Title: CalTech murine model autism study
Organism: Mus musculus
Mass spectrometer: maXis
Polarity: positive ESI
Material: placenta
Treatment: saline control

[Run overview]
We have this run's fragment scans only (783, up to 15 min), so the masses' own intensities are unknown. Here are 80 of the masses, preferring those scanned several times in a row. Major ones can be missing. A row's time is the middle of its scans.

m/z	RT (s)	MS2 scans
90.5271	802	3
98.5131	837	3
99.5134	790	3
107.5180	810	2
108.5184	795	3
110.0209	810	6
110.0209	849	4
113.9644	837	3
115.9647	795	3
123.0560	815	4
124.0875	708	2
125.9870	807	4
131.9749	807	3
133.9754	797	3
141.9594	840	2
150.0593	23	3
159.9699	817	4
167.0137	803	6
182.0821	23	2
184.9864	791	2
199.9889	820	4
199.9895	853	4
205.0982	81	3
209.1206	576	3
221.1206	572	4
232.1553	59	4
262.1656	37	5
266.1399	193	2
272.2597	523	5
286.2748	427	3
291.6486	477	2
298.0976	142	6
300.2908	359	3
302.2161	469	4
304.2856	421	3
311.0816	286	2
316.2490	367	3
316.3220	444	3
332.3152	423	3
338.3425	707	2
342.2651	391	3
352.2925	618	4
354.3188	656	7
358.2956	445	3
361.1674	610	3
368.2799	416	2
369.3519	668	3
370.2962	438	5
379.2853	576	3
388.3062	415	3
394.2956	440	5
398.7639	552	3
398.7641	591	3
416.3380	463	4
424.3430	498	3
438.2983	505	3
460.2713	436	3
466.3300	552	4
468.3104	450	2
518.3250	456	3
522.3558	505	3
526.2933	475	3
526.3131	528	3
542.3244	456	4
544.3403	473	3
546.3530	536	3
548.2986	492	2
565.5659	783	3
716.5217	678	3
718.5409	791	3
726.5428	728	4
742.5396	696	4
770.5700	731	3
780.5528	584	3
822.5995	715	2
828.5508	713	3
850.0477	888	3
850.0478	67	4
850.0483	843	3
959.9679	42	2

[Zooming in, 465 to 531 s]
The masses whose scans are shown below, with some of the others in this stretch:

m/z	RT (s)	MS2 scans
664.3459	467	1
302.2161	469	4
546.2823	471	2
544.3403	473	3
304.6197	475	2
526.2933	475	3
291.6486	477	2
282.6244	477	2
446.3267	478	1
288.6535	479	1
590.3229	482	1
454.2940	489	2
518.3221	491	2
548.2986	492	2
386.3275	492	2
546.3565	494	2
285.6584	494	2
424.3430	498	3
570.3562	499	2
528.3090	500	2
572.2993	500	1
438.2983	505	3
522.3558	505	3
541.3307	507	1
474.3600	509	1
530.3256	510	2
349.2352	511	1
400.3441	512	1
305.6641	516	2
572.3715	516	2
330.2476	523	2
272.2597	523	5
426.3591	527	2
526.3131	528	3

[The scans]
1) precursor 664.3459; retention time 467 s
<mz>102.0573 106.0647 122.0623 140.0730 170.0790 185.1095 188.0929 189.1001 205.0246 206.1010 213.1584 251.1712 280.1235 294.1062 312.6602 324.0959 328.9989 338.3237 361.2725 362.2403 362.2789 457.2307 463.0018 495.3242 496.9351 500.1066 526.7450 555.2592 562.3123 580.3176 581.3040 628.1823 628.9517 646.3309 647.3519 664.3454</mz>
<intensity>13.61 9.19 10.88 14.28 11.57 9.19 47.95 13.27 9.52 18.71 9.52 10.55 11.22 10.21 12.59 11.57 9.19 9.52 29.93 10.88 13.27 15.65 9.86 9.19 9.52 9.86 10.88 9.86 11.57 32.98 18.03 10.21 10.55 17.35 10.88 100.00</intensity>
Peaks explained: 646.3309 C38H41FN7O2+, 324.0959 C21H11FN3+, 189.1001 C6H13N4O3+, 188.0929 C9H10N5+, 140.0730 C4H11FNO3+, 122.0623 C4H9FNO2+. Formula only (level 4): C38H42FN7O3, [M+H]+.

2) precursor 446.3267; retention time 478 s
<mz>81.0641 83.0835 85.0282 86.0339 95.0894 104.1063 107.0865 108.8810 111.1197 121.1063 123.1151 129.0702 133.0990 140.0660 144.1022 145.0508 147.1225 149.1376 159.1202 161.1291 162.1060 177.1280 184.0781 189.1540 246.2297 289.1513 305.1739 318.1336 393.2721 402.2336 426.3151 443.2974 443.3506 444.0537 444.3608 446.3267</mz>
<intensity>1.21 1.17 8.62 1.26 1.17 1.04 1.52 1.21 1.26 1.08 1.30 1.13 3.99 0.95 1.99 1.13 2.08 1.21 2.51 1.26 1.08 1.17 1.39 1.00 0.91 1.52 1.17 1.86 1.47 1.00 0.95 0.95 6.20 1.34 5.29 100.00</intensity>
The ion is C27H44NO4+.

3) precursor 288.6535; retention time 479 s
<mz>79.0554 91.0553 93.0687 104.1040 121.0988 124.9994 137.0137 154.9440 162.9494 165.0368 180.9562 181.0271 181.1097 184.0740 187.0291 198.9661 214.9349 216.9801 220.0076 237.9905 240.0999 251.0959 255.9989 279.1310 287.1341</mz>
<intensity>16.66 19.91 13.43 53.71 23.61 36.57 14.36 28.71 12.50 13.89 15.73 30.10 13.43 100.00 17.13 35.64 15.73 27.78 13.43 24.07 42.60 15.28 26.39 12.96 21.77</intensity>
By mass alone: 79.0554 C6H7+. No formula scored well. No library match.

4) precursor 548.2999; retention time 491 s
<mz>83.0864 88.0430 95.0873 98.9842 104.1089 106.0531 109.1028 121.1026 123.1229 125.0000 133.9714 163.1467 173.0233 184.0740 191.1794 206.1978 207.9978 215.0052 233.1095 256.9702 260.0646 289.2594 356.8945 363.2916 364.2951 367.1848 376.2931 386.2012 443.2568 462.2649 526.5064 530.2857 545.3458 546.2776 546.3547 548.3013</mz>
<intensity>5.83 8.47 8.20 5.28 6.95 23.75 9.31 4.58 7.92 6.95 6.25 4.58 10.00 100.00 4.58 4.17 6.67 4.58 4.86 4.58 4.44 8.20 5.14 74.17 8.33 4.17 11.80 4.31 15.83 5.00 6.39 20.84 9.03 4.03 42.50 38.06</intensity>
A weak lead: LPS 20:3, C26H46NO9P, [M+H]+. A better scan would help confirm this.

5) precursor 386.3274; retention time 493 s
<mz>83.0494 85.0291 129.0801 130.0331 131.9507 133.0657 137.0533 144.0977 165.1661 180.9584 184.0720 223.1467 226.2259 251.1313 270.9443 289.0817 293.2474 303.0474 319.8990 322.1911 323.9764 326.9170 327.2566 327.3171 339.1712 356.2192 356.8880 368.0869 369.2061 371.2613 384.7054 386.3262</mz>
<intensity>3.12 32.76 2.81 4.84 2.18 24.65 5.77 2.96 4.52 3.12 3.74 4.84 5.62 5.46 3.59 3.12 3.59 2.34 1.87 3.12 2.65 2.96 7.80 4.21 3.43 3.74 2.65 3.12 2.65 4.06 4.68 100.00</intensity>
Neutral losses: C3H9N to 327.2566. Tentative composition C22H44NO4+.

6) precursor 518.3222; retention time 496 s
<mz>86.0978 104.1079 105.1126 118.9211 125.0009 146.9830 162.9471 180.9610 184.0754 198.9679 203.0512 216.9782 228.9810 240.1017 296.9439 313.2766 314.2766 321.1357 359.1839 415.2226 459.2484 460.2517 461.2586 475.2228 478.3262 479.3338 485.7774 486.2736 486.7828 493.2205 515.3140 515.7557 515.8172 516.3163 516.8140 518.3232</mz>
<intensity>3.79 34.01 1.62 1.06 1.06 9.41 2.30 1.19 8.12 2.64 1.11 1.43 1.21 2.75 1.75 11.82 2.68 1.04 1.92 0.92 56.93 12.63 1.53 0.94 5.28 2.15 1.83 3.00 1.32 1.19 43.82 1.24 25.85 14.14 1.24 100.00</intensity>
Neutral losses: C3H9N to 459.2484. Assigned product ions: 459.2484 C21H41NaO7P+, 313.2766 C19H37O3+, 146.9830 C2H5NaO4P+, 104.1079 C5H14NO+, 86.0978 C5H12N+. Likely the lipid LPC 16:0 (C24H50NO7P, [M+Na]+).

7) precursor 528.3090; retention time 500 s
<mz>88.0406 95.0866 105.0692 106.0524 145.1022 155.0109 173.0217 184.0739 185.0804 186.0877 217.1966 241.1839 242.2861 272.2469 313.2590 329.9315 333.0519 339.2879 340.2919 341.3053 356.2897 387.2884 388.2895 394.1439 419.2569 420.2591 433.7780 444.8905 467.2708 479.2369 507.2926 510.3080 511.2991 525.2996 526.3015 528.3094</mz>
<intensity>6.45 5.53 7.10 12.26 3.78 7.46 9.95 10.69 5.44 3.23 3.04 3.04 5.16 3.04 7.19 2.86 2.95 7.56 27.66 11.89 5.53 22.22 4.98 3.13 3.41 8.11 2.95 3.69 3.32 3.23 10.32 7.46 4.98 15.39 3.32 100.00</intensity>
Tentative composition C27H47NO7P+.

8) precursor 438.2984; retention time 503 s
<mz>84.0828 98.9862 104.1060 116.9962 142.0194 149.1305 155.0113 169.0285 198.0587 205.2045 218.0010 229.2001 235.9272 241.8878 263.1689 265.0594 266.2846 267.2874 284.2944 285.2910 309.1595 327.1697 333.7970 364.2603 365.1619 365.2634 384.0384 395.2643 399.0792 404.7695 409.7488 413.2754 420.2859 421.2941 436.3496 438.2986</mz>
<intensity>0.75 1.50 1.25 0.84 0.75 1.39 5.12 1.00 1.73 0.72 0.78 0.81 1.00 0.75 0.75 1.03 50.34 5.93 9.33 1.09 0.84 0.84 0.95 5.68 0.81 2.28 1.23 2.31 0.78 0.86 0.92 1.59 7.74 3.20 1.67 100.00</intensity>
Likely the lipid LPE O-16:1 (C21H44NO6P, [M+H]+). A better scan would help confirm this.

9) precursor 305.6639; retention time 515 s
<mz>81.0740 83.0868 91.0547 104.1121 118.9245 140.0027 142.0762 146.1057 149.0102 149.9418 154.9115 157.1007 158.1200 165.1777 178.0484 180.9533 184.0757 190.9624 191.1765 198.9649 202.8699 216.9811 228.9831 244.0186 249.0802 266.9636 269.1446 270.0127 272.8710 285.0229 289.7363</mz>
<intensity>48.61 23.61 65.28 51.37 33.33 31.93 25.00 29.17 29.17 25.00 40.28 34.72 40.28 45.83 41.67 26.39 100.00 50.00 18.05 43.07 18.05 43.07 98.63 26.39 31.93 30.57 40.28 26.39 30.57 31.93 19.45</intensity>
By mass alone: 91.0547 C7H7+, 83.0868 C6H11+. Possible markers: 91.0547 (benzyl or tropylium). No formula scored well. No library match.

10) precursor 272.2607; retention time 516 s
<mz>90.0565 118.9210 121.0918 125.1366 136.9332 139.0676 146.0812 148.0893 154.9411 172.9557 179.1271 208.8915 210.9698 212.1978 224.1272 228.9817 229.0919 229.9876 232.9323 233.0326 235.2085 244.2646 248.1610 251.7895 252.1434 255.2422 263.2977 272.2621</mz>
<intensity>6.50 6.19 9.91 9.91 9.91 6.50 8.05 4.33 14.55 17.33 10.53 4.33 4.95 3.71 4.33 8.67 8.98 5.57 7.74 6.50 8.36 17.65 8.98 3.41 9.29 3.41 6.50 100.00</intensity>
The ion is C16H34NO2+. A better scan would help confirm this.

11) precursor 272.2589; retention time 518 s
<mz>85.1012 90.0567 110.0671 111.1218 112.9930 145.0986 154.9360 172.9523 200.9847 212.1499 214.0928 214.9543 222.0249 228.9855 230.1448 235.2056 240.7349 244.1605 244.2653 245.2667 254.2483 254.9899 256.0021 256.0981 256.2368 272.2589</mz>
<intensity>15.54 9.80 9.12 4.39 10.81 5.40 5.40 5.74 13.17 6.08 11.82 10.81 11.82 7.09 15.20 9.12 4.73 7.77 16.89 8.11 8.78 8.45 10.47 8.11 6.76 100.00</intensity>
Neutral losses: H2O to 254.2483, CO to 244.2653. The ion is C16H34NO2+.

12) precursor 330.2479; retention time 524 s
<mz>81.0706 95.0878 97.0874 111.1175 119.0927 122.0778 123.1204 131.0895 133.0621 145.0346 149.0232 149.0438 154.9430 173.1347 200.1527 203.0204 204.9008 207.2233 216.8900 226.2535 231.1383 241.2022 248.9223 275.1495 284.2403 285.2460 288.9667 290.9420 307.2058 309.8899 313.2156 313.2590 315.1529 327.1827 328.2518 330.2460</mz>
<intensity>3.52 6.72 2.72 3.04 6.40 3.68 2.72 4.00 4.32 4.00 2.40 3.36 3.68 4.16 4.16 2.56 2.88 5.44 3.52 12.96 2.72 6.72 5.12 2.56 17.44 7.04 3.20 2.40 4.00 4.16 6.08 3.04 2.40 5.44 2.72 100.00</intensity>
Tentative composition C18H36NO2S+. A better scan would help confirm this.

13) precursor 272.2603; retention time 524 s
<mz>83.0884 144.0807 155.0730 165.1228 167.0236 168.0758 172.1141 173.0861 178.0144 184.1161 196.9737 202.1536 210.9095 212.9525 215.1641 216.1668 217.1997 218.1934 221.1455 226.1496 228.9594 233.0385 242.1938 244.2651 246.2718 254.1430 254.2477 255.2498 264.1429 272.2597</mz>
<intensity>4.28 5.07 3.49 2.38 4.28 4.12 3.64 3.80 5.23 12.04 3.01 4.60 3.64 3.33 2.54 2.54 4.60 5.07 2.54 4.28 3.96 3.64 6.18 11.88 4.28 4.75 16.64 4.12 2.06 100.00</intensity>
Neutral losses: CO to 244.2651. Tentative composition C16H34NO2+.

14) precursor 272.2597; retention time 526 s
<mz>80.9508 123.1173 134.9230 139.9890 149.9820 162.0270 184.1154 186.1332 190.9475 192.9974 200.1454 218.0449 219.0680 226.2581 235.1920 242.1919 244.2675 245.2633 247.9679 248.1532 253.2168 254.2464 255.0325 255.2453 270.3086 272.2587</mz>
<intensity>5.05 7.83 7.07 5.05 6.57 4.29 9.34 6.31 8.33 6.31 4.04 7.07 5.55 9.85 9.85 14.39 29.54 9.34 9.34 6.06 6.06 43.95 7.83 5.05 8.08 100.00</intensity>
Tentative composition C16H34NO2+.

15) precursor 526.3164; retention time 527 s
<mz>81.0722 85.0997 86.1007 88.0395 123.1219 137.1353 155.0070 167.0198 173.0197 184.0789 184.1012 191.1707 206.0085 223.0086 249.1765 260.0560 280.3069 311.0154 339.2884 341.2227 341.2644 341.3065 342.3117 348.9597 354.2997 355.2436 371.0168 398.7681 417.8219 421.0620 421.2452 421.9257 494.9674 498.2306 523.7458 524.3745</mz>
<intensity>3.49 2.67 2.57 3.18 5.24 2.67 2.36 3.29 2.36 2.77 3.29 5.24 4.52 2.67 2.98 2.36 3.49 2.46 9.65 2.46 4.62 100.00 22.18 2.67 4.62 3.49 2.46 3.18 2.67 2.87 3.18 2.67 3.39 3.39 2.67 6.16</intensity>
The ion is C24H49NO9P+. A better scan would help confirm this.

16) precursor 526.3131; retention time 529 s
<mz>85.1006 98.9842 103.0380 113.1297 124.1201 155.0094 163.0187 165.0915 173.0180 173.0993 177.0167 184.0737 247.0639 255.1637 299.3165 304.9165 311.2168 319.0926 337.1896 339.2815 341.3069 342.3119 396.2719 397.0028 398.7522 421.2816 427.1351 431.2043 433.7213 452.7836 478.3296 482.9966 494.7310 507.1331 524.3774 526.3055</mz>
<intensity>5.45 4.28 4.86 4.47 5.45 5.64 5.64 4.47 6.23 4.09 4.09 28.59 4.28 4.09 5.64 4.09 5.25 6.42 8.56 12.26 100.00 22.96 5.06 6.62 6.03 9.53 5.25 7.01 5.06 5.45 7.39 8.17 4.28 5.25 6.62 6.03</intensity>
Likely the lipid LPS 18:0 (C24H48NO9P, [M+H]+).

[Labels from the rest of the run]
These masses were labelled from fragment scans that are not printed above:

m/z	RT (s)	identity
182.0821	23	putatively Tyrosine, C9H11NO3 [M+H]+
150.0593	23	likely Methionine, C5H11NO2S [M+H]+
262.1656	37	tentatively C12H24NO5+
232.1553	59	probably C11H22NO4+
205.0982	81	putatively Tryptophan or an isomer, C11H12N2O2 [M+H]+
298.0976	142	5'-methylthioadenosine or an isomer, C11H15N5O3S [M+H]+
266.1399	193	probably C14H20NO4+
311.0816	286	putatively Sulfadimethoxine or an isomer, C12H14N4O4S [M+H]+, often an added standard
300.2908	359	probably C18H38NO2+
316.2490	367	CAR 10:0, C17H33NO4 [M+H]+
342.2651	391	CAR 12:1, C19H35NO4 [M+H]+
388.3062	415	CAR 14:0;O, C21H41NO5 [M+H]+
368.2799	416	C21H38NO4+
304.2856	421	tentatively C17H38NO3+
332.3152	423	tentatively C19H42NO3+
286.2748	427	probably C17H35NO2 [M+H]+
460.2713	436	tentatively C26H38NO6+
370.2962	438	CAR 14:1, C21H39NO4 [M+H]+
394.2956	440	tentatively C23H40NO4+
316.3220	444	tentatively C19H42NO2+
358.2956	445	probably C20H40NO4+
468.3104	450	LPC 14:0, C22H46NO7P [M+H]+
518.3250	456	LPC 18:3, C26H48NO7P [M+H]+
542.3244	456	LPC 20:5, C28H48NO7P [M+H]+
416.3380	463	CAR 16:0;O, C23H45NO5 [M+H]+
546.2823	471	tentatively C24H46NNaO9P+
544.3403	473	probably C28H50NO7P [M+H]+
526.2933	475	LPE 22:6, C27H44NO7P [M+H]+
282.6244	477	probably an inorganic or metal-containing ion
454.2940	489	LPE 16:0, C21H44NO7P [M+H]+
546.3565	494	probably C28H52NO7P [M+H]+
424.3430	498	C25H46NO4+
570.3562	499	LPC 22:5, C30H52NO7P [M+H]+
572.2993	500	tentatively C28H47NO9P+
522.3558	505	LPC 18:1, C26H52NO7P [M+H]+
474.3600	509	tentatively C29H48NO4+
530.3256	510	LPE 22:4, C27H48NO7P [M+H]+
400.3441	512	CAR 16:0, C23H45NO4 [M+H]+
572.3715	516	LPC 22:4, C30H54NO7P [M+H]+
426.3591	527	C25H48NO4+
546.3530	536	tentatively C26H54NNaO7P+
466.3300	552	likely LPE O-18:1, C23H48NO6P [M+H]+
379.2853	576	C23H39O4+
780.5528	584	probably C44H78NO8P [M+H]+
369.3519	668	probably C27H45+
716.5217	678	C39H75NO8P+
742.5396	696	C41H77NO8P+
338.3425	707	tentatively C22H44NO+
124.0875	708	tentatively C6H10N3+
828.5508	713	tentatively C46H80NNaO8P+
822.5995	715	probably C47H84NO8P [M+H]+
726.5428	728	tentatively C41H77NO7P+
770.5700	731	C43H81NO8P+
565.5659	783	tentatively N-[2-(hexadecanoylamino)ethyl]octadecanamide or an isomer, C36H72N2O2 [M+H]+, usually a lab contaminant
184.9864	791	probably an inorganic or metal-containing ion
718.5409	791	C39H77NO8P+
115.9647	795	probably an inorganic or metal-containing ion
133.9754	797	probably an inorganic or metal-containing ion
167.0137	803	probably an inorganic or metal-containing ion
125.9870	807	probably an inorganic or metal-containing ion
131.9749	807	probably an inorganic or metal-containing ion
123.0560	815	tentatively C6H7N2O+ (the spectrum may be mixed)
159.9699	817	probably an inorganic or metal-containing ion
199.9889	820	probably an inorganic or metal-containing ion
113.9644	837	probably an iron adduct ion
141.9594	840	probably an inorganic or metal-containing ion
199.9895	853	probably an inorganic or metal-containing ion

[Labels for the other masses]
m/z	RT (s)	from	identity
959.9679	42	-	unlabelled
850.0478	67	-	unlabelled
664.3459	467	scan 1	probably C38H42FN7O3 [M+H]+
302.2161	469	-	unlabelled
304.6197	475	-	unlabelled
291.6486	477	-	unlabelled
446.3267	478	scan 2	probably C27H44NO4+
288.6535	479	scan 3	unlabelled
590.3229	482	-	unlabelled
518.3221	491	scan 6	likely LPC 16:0, C24H50NO7P [M+Na]+
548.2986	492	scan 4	tentatively LPS 20:3, C26H46NO9P [M+H]+
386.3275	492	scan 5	tentatively C22H44NO4+
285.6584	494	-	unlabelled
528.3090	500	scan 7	tentatively C27H47NO7P+
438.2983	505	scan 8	likely LPE O-16:1, C21H44NO6P [M+H]+
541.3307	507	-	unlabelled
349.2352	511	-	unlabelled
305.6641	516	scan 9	unlabelled
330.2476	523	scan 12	tentatively C18H36NO2S+
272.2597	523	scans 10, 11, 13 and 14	probably C16H34NO2+
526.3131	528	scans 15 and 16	likely LPS 18:0, C24H48NO9P [M+H]+
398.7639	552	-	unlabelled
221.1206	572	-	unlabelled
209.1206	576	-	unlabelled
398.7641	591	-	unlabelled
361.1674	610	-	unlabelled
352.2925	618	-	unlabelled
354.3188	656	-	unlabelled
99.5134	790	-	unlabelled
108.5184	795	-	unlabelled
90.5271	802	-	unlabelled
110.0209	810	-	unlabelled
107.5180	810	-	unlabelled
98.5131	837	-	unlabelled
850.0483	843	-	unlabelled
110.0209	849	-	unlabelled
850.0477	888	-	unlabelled